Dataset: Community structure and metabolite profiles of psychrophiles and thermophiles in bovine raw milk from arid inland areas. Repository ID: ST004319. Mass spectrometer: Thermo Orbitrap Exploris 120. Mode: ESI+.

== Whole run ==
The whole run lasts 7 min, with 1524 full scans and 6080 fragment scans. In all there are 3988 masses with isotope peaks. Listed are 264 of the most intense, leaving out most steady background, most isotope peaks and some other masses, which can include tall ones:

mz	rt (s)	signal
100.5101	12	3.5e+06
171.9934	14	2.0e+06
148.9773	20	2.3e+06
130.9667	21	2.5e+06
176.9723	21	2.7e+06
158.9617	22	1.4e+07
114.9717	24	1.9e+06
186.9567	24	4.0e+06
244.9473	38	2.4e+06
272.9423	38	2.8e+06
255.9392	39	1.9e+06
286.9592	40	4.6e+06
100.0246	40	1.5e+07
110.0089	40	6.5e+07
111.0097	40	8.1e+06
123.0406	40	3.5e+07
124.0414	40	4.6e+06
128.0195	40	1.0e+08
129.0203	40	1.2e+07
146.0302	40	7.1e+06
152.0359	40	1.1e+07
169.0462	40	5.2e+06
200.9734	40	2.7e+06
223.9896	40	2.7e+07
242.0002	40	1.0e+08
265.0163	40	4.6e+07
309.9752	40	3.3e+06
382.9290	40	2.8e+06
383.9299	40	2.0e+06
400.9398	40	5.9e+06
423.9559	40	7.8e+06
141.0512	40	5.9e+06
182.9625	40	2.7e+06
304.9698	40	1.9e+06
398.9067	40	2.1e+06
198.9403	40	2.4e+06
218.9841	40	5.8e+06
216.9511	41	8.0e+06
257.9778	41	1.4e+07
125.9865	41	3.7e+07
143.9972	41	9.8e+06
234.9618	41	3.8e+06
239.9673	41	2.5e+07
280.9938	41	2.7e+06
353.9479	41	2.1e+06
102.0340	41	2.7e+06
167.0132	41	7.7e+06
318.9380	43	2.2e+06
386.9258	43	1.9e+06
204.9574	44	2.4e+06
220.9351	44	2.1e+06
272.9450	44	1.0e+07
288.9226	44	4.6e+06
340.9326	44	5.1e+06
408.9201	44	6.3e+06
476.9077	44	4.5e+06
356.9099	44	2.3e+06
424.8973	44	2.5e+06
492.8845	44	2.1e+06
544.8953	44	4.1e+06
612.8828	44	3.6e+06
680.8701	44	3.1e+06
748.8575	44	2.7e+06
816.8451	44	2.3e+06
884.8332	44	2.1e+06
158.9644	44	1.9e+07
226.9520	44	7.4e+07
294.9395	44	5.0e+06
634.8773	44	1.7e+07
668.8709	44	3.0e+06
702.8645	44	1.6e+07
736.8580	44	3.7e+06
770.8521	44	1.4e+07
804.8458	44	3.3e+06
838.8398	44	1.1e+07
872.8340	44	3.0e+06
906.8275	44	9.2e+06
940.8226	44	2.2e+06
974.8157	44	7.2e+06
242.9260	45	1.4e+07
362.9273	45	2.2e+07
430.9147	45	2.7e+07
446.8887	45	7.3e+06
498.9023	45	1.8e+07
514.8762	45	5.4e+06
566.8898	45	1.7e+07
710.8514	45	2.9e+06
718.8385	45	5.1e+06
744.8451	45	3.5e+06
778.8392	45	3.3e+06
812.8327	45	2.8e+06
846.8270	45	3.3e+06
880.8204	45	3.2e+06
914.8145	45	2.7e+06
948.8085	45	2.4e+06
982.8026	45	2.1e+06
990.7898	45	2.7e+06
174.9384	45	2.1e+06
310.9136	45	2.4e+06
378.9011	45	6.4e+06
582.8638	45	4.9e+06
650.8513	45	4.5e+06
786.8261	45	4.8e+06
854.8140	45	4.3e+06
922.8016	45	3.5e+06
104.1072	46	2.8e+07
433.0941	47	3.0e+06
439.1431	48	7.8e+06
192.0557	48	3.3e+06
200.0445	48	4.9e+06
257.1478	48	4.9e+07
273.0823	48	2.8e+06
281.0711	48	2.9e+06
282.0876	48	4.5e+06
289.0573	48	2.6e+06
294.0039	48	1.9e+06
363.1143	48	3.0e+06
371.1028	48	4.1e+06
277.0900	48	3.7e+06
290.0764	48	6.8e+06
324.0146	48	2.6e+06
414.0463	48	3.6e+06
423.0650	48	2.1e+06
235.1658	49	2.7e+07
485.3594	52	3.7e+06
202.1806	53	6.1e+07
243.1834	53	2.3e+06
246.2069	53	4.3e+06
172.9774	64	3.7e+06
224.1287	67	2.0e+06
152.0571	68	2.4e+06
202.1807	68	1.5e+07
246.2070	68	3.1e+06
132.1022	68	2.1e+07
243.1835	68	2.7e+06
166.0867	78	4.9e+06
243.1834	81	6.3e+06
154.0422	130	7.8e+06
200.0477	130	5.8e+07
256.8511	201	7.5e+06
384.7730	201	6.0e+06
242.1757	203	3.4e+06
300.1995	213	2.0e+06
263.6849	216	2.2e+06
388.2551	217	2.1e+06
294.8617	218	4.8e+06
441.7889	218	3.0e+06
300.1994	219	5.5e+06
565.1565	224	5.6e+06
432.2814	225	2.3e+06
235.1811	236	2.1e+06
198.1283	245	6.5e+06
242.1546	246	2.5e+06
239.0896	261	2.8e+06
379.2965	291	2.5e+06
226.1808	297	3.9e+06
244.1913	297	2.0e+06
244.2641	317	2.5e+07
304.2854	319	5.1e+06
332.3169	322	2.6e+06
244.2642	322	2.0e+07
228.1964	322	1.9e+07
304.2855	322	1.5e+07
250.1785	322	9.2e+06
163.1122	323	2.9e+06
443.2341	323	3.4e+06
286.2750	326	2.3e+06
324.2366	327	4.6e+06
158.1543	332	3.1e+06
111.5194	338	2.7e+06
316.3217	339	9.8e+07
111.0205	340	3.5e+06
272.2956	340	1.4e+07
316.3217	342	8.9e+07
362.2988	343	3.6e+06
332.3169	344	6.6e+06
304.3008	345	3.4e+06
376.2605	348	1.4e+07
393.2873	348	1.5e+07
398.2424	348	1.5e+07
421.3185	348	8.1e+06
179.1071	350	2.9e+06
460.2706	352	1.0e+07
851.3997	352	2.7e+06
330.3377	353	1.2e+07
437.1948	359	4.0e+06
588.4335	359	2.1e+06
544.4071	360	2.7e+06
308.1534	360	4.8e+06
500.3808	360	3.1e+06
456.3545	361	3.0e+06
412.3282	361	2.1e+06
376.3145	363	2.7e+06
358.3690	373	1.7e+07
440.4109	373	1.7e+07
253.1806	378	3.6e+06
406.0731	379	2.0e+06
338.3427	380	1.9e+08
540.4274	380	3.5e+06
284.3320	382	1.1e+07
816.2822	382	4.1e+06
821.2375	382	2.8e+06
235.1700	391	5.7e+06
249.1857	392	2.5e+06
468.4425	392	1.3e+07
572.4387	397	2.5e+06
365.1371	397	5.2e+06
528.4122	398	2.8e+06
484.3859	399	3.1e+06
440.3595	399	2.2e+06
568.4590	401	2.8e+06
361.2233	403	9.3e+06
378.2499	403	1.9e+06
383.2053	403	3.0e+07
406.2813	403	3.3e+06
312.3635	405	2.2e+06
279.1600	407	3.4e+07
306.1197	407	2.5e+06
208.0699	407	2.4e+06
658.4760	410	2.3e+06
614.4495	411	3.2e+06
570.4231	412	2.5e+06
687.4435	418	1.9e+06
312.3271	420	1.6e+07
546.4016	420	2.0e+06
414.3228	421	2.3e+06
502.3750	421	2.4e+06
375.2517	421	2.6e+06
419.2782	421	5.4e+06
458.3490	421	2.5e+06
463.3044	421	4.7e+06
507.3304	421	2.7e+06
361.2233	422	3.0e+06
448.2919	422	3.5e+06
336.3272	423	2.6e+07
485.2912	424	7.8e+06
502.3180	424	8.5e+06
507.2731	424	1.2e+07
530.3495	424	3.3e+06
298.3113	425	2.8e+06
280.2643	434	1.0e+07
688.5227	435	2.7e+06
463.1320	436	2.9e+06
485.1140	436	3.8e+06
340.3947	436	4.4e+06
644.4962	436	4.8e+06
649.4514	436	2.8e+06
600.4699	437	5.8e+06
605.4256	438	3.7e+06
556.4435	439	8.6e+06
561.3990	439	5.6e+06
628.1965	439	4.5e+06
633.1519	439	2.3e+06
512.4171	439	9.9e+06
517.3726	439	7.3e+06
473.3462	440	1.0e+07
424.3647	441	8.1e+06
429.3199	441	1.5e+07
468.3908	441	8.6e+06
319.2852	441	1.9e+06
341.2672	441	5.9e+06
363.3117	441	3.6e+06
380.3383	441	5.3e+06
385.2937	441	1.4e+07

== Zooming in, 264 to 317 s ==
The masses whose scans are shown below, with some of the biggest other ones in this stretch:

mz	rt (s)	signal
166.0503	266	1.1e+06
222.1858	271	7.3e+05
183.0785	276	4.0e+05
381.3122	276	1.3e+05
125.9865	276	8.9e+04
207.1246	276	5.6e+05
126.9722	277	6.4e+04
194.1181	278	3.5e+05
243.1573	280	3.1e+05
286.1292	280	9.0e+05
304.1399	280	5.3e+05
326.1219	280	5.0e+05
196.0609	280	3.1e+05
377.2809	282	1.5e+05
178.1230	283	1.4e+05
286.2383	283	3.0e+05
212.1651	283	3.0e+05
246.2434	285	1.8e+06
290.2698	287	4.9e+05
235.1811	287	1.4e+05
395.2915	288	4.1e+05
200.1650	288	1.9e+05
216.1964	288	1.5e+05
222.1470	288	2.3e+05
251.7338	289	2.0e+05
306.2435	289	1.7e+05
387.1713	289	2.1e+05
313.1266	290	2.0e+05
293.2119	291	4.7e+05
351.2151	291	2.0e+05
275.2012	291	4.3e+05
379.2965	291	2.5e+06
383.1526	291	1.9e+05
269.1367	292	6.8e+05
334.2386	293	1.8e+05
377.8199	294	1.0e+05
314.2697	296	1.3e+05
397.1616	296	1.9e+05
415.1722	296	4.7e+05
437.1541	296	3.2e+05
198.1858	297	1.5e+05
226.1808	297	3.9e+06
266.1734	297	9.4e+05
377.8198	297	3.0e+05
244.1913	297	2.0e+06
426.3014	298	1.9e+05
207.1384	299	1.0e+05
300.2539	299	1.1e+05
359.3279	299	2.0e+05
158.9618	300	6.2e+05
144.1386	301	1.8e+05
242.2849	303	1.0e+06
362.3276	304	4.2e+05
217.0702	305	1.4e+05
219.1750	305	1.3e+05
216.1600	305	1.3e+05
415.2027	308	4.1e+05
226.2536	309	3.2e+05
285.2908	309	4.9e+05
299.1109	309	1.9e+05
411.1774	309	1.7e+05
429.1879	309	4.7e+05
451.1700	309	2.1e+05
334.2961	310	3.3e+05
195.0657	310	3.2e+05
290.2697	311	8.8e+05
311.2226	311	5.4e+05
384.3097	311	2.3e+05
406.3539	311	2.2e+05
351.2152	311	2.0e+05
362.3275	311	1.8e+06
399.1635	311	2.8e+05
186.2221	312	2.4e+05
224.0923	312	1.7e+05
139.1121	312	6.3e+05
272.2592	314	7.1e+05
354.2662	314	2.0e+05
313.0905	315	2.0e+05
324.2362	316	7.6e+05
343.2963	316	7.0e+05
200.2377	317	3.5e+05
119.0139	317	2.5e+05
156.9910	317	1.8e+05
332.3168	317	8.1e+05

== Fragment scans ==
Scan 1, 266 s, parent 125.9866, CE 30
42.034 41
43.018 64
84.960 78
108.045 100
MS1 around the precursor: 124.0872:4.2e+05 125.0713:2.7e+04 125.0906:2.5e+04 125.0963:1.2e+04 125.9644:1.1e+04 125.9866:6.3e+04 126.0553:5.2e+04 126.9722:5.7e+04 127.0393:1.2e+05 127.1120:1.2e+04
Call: Reads as inorganic or metal-containing ion. A better scan would help confirm this. The spectrum may be mixed.

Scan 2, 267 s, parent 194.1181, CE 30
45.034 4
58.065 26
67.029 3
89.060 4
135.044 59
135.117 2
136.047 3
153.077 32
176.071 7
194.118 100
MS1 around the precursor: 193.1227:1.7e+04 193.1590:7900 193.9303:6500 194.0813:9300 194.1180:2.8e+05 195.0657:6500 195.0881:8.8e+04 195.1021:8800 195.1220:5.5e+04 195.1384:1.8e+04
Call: Ion C11H16NO2+, likely [M+H]+ of C11H15NO2; structure open.
Annotated peaks: 194.118 C11H16NO2+ precursor; 135.044 C8H7O2+ (loss of C3H9N); 58.065 C3H8N+; 45.034 C2H5O+

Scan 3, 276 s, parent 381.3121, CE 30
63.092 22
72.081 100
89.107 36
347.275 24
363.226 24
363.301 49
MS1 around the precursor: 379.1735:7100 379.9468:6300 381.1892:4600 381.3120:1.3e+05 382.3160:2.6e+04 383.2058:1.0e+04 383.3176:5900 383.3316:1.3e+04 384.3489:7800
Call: The ion is C22H41N2O3+.
Annotated peaks: 363.301 C22H39N2O2+ (loss of H2O); 89.107 C4H13N2+; 72.081 C4H10N+

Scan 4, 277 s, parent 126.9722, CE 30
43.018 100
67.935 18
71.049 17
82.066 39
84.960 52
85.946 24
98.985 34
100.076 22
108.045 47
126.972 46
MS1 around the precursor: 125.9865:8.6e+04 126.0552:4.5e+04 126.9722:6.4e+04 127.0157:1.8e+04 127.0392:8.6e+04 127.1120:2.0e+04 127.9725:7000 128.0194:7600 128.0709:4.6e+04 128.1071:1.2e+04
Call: Reads as inorganic or metal-containing ion. The spectrum may be mixed.

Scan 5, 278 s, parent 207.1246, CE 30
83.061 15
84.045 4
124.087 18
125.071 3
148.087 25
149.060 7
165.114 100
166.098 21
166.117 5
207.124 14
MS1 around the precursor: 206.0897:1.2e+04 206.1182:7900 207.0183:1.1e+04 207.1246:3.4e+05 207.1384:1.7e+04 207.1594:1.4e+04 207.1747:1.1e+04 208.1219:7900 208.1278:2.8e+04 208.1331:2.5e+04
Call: Ion C10H15N4O+, likely [M+H]+ of C10H14N4O; structure open.
Annotated peaks: 207.124 C10H15N4O+ precursor; 166.098 C8H12N3O+ (loss of C2H3N); 165.114 C8H13N4+ (loss of C2H2O); 148.087 C8H10N3+ (loss of C2H5NO); 124.087 C6H10N3+ (loss of C4H5NO); 84.045 C4H6NO+; 83.061 C4H7N2+

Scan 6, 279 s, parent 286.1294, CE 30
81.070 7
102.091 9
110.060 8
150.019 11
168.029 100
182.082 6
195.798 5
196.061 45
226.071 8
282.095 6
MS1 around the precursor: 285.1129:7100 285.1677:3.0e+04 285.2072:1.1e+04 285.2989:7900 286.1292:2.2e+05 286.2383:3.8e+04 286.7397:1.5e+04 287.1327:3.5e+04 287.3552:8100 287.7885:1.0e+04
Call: The ion is C13H20NO6+.
Annotated peaks: 196.061 C9H10NO4+ (loss of C4H10O2); 182.082 C9H12NO3+; 168.029 C7H6NO4+; 150.019 C7H4NO3+; 110.060 C6H8NO+; 102.091 C5H12NO+; 81.070 C6H9+

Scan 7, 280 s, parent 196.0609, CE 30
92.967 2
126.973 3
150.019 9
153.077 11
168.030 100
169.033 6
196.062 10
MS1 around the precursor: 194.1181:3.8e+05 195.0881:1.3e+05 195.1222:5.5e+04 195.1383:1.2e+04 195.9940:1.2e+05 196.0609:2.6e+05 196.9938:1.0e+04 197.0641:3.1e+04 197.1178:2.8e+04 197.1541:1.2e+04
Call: Appears at about the same time as scan 6, which has this ion among its fragments, so it may be a piece formed before the scan. From this scan alone: Ion C9H10NO4+, likely [M+H]+ of C9H9NO4; structure open.
Annotated peaks: 196.062 C9H10NO4+ precursor; 168.030 C7H6NO4+ (loss of C2H4); 150.019 C7H4NO3+ (loss of C2H6O)
Ranked candidates for C9H9NO4 [M+H]+: ethyl 3-nitrobenzoate, CCOC(=O)c1cccc([N+](=O)[O-])c1 0.08; ethyl 4-nitrobenzoate, CCOC(=O)c1ccc([N+](=O)[O-])cc1 0.05; none of these 0.87

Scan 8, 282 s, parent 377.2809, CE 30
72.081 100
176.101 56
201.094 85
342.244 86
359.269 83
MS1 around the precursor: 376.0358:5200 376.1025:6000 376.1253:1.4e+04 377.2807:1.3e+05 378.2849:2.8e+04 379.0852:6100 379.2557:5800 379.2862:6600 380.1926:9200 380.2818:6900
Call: The ion is C22H37N2O3+.

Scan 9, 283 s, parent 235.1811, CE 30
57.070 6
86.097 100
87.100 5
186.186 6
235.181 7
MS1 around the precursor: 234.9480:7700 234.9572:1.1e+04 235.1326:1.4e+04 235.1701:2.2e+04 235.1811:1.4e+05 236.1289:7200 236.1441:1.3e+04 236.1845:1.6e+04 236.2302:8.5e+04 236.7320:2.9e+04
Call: Ion C14H23N2O+, likely [M+H]+ of C14H22N2O; structure open.
Annotated peaks: 235.181 C14H23N2O+ precursor; 86.097 C5H12N+; 57.070 C4H9+

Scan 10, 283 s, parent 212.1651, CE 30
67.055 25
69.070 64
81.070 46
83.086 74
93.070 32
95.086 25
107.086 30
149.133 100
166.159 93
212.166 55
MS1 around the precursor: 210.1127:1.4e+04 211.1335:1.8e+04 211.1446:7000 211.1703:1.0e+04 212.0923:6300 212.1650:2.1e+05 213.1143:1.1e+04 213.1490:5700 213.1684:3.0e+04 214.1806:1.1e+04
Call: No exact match. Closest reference: Dodecanedioic acid, O=C(O)CCCCCCCCCCC(=O)O ([M+H-H2O]+ 213.1485), shifted by -0.9840 (+HN -O). Ion formula C12H22NO2+. Reads as O replaced by NH (such as acid to amide). The link is tentative.
Annotated peaks: 212.166 C12H22NO2+ precursor; 166.159 C11H20N+ (loss of CH2O2); 149.133 C11H17+ (loss of CH5NO2); 107.086 C8H11+; 95.086 C7H11+; 93.070 C7H9+; 83.086 C6H11+; 81.070 C6H9+; 69.070 C5H9+; 67.055 C5H7+

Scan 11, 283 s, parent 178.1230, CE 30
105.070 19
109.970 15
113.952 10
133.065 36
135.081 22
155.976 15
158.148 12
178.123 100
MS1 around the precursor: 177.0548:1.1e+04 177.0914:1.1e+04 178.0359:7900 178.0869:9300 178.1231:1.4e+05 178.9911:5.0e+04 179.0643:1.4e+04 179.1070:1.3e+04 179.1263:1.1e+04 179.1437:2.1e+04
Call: The ion is C11H16NO+.
Annotated peaks: 178.123 C11H16NO+ precursor; 135.081 C9H11O+ (loss of C2H5N); 133.065 C9H9O+ (loss of C2H7N); 105.070 C8H9+ (loss of C3H7NO)

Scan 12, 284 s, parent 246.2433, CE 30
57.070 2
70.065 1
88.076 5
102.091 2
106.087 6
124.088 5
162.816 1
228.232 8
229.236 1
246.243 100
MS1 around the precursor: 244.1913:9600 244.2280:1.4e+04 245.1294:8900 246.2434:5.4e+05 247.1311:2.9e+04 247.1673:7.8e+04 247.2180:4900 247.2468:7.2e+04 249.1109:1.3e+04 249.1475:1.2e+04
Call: The ion is C14H32NO2+.
Annotated peaks: 246.243 C14H32NO2+ precursor; 228.232 C14H30NO+ (loss of H2O); 57.070 C4H9+

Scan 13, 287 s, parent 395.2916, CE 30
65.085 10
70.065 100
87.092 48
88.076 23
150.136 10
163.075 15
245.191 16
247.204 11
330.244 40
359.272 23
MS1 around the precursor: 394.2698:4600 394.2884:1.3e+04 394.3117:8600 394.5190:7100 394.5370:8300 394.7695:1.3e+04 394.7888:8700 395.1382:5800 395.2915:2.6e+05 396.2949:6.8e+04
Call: The ion is C22H39N2O4+.
Annotated peaks: 330.244 C21H32NO2+; 245.191 C17H25O+; 163.075 C10H11O2+; 88.076 C4H10NO+; 87.092 C4H11N2+; 70.065 C4H8N+

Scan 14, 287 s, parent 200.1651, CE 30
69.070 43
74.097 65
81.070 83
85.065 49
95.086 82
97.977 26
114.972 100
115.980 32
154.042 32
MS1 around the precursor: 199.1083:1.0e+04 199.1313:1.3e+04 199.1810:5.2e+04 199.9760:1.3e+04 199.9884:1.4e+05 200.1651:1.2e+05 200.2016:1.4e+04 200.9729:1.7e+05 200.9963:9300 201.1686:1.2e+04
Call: The ion is C11H22NO2+. The spectrum may be mixed.
Annotated peaks: 95.086 C7H11+; 85.065 C5H9O+; 81.070 C6H9+; 69.070 C5H9+

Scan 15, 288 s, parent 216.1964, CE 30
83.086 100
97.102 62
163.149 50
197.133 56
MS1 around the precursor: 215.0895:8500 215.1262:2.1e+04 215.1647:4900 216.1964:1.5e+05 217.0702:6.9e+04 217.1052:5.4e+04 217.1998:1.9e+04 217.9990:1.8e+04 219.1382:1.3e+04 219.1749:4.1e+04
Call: The ion is C12H26NO2+.
Annotated peaks: 163.149 C12H19+ (loss of 2 H2O + NH3); 97.102 C7H13+; 83.086 C6H11+

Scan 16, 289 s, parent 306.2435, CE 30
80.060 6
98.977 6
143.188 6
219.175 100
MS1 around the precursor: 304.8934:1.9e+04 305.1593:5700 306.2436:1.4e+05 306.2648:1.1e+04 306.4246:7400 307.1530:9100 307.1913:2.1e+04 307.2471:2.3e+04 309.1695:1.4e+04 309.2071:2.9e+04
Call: The ion is C19H32NO2+.
Annotated peaks: 219.175 C15H23O+ (loss of C4H9NO)

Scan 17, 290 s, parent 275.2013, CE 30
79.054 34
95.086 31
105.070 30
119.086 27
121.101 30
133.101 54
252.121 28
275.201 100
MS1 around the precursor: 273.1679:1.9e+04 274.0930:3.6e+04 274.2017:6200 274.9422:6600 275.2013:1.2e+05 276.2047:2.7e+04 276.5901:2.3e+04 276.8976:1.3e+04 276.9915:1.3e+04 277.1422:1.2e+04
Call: The ion is C18H27O2+.
Annotated peaks: 275.201 C18H27O2+ precursor; 133.101 C10H13+; 121.101 C9H13+; 119.086 C9H11+; 105.070 C8H9+; 95.086 C7H11+; 79.054 C6H7+

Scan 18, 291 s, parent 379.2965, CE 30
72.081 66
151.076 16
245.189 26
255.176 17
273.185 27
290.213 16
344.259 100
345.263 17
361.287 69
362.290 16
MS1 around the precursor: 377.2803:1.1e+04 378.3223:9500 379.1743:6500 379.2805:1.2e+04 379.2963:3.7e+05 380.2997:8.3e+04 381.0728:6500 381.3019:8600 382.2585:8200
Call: Ion C22H39N2O3+, likely [M+H]+ of C22H38N2O3; structure open.
Annotated peaks: 361.287 C22H37N2O2+ (loss of H2O); 344.259 C22H34NO2+ (loss of H2O + NH3); 290.213 C18H28NO2+ (loss of C4H11NO); 151.076 C9H11O2+; 72.081 C4H10N+

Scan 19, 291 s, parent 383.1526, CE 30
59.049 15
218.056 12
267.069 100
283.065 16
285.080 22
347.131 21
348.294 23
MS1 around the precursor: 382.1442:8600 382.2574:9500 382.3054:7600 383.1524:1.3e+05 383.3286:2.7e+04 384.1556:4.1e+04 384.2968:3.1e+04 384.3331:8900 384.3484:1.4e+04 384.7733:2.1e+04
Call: Precursor loses 2 H2O to 347.131. Fragments with one fitting formula: 59.049 C3H7O+.

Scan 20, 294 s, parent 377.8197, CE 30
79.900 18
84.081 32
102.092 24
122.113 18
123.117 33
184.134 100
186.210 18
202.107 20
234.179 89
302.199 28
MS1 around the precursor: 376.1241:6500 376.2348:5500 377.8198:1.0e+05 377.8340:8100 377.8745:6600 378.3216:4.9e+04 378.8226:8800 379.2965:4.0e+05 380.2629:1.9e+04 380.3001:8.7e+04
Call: Fragments with one fitting formula: 123.117 C9H15+, 102.092 C5H12NO+, 84.081 C5H10N+. Commonly read as 84.081 (lysine or pipecolate immonium), though other structures fit.

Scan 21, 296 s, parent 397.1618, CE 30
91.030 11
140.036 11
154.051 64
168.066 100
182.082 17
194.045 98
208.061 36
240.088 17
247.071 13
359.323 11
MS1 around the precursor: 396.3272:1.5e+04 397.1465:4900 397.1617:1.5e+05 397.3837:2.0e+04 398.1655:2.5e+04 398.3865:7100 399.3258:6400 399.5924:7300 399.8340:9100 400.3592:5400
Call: The ion is C18H25N2O8+.
Annotated peaks: 247.071 C12H11N2O4+; 240.088 C11H14NO5+; 208.061 C10H10NO4+; 194.045 C9H8NO4+; 182.082 C9H12NO3+; 168.066 C8H10NO3+; 154.051 C7H8NO3+; 91.030 C5H3N2+

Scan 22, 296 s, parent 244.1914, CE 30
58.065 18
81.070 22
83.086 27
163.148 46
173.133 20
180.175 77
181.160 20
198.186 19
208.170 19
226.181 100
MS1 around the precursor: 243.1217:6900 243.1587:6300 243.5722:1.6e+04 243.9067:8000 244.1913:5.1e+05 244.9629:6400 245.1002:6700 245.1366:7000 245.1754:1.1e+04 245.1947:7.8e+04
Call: Ion C13H26NO3+, likely [M+H]+ of C13H25NO3; structure open.
Annotated peaks: 226.181 C13H24NO2+ (loss of H2O); 208.170 C13H22NO+ (loss of 2 H2O); 198.186 C12H24NO+ (loss of CH2O2); 181.160 C12H21O+ (loss of CH5NO2); 180.175 C12H22N+ (loss of CH2O2 + H2O); 173.133 C13H17+; 163.148 C12H19+; 83.086 C6H11+; 81.070 C6H9+; 58.065 C3H8N+
Ranked candidates for C13H25NO3 [M+H]+: 13-amino-13-oxotridecanoic acid, NC(=O)CCCCCCCCCCCC(=O)O (in silico) 0.21; none of these 0.79

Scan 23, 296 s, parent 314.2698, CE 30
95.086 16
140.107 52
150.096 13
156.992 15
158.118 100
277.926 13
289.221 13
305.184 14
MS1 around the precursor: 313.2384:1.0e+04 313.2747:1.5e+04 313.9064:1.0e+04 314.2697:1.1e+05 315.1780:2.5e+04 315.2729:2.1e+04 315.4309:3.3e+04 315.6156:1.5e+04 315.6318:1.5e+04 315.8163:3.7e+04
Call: The ion is C18H36NO3+.
Annotated peaks: 158.118 C8H16NO2+; 140.107 C8H14NO+; 95.086 C7H11+

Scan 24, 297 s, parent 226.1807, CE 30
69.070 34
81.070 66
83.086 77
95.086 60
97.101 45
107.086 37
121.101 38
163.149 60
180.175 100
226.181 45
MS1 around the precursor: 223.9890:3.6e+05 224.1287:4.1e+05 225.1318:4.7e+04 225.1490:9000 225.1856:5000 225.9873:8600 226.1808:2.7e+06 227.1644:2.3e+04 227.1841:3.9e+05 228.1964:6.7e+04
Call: Elutes with scan 22, and together they fit one molecule, C13H25NO3, as [M+H]+ there and [M+H-H2O]+ here. So this ion is probably C13H24NO2+.
Annotated peaks: 226.181 C13H24NO2+ precursor; 180.175 C12H22N+ (loss of CH2O2); 163.149 C12H19+ (loss of CH5NO2); 121.101 C9H13+; 107.086 C8H11+; 97.101 C7H13+; 95.086 C7H11+; 83.086 C6H11+; 81.070 C6H9+; 69.070 C5H9+

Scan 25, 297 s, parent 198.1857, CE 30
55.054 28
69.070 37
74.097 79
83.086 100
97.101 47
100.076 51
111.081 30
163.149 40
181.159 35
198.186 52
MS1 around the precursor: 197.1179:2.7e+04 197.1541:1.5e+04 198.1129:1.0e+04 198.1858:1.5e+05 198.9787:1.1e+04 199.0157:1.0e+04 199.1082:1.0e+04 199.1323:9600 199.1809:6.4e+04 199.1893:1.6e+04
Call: The ion is C12H24NO+.
Annotated peaks: 198.186 C12H24NO+ precursor; 181.159 C12H21O+ (loss of NH3); 163.149 C12H19+ (loss of H2O + NH3); 111.081 C7H11O+ (loss of C5H13N); 100.076 C5H10NO+ (loss of C7H14); 97.101 C7H13+; 83.086 C6H11+; 74.097 C4H12N+; 69.070 C5H9+; 55.054 C4H7+

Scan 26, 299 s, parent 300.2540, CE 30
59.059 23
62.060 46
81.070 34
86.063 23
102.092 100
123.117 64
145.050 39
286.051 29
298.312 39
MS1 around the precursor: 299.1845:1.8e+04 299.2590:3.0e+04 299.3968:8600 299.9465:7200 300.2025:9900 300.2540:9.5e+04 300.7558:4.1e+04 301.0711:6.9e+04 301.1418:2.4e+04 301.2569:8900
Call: Best ion formula, uncertain: C17H34NO3+.
Annotated peaks: 123.117 C9H15+; 81.070 C6H9+

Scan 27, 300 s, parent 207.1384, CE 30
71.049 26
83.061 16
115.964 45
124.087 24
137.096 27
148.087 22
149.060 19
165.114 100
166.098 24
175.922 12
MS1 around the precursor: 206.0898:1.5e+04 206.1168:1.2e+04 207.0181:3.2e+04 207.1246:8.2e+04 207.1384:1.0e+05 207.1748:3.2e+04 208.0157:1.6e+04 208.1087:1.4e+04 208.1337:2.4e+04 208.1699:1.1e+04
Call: Best ion formula, uncertain: C13H19O2+. The call may need more than this one scan. The spectrum may be mixed.

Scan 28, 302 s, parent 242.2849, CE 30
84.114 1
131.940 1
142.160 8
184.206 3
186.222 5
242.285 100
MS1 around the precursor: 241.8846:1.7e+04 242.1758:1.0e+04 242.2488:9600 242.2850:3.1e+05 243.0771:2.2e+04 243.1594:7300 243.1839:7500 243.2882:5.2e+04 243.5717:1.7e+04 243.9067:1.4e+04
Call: The ion is C16H36N+.
Annotated peaks: 242.285 C16H36N+ precursor; 186.222 C12H28N+ (loss of C4H8); 184.206 C12H26N+ (loss of C4H10); 142.160 C9H20N+

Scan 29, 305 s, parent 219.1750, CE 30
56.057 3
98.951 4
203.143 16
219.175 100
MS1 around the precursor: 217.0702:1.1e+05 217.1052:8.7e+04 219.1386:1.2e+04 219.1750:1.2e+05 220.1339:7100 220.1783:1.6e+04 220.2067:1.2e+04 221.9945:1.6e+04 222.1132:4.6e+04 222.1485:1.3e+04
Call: The ion is C15H23O+.
Annotated peaks: 219.175 C15H23O+ precursor; 203.143 C14H19O+ (loss of CH4)

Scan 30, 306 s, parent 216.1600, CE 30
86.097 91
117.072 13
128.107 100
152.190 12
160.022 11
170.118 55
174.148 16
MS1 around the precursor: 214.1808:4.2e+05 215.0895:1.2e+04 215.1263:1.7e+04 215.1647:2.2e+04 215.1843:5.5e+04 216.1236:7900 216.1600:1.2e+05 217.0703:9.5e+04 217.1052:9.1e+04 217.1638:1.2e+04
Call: Ethyl 3-(N-butylacetamido)propionate, CCCCN(CCC(=O)OCC)C(C)=O; C11H21NO3, [M+H]+. No standard was run.
Annotated peaks: 170.118 C9H16NO2+ (loss of C2H6O); 128.107 C7H14NO+ (loss of C4H8O2); 86.097 C5H12N+
Ranked candidates for C11H21NO3 [M+H]+: Ethyl 3-(N-butylacetamido)propionate, CCCCN(CCC(=O)OCC)C(C)=O 0.95; none of these 0.05

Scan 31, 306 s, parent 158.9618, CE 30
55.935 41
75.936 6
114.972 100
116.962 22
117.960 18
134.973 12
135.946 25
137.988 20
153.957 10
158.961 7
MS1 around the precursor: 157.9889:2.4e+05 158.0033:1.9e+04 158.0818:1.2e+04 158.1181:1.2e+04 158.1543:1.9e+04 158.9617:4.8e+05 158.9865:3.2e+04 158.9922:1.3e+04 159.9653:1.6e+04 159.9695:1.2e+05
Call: Reads as salt cluster ion.

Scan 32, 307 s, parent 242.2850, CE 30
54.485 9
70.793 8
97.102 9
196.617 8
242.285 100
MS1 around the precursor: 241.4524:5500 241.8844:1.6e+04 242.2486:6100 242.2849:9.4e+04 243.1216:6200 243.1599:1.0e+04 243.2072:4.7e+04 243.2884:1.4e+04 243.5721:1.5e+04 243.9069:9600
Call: The ion is C16H36N+. A better scan would help confirm this.

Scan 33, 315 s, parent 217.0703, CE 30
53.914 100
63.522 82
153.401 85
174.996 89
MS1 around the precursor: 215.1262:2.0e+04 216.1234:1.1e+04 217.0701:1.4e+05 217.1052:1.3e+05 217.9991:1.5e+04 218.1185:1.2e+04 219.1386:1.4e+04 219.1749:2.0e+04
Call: The ion is C8H10N4NaO2+. Another ion of the same compound would help confirm this.

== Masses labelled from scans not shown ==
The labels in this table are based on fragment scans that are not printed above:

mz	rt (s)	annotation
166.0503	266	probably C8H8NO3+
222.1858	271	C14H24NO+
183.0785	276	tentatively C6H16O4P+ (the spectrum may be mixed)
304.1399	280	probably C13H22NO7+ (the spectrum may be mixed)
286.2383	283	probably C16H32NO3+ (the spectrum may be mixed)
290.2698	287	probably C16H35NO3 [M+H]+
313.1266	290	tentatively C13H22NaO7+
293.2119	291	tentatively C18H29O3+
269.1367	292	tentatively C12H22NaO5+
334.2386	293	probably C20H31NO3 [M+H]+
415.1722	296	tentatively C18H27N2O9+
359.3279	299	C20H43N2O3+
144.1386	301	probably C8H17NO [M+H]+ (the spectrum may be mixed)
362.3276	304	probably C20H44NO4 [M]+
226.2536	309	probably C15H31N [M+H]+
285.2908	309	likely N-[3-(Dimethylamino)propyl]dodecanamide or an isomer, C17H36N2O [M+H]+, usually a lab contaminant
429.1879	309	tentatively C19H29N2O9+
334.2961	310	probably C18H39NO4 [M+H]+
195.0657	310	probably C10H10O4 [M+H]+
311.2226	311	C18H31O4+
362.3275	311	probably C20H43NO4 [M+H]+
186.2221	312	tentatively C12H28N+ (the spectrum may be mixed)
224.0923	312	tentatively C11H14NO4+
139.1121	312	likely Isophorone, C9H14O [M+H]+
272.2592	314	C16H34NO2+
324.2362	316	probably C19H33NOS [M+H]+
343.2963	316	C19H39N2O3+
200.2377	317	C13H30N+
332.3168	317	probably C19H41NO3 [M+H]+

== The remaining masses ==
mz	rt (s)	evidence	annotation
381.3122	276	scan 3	C22H41N2O3+
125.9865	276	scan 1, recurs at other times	probably an inorganic or metal-containing ion (perhaps background, or a peak's tail)
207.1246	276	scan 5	probably C10H14N4O [M+H]+
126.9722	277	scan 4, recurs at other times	probably an inorganic or metal-containing ion (perhaps background, or a peak's tail)
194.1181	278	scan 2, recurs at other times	probably C11H15NO2 [M+H]+ (perhaps background, or a peak's tail)
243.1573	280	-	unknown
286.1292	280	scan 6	C13H20NO6+
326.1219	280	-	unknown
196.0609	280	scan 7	probably C9H9NO4 [M+H]+
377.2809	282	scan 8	probably C22H37N2O3+
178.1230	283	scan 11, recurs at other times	C11H16NO+ (perhaps background, or a peak's tail)
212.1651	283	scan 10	C12H22NO2+
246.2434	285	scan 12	C14H32NO2+
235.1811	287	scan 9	probably C14H22N2O [M+H]+
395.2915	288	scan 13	C22H39N2O4+
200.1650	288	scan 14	C11H22NO2+ (the spectrum may be mixed)
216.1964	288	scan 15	C12H26NO2+
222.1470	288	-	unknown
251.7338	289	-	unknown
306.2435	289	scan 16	C19H32NO2+
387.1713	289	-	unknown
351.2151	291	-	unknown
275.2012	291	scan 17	C18H27O2+
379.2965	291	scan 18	probably C22H38N2O3 [M+H]+
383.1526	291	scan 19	unknown
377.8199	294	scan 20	unknown
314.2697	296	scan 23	C18H36NO3+
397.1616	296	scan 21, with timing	probably [M+H-H2O]+ of the molecule that gives 415.1722 (tentatively C18H26N2O9)
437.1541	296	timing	probably [M+Na]+ of the molecule that gives 415.1722 (tentatively C18H26N2O9)
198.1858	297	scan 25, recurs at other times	C12H24NO+ (perhaps background, or a peak's tail)
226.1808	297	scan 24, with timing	probably [M+H-H2O]+ of the molecule that gives 244.1913 (C13H25NO3)
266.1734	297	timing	probably [M+Na]+ of the molecule that gives 244.1913 (C13H25NO3)
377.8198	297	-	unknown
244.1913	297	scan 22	probably C13H25NO3 [M+H]+
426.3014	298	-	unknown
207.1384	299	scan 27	tentatively C13H19O2+ (the spectrum may be mixed)
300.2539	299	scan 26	tentatively C17H34NO3+
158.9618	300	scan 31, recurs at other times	probably a salt cluster ion (perhaps background, or a peak's tail)
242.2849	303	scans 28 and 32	C16H36N+
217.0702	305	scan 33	probably C8H10N4NaO2+
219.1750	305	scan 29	C15H23O+
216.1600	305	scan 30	Ethyl 3-(N-butylacetamido)propionate, C11H21NO3 [M+H]+
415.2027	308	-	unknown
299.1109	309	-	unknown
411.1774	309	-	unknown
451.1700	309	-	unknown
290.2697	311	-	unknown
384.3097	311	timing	probably [M+Na]+ of the molecule that gives 362.3275 (C20H43NO4)
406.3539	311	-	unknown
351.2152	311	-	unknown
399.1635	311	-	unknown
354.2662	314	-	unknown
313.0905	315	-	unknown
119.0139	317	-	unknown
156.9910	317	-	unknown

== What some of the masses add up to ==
- At 296 s, 3 masses probably come from one molecule, C18H26N2O9: 415.1722 [M+H]+, 437.1541 [M+Na]+ and 397.1616 [M+H-H2O]+.
- At 297 s, 3 masses probably come from one molecule, C13H25NO3: 244.1913 [M+H]+, 266.1734 [M+Na]+ and 226.1808 [M+H-H2O]+.
- At 311 s, 2 masses probably come from one molecule, C20H43NO4: 362.3275 [M+H]+ and 384.3097 [M+Na]+.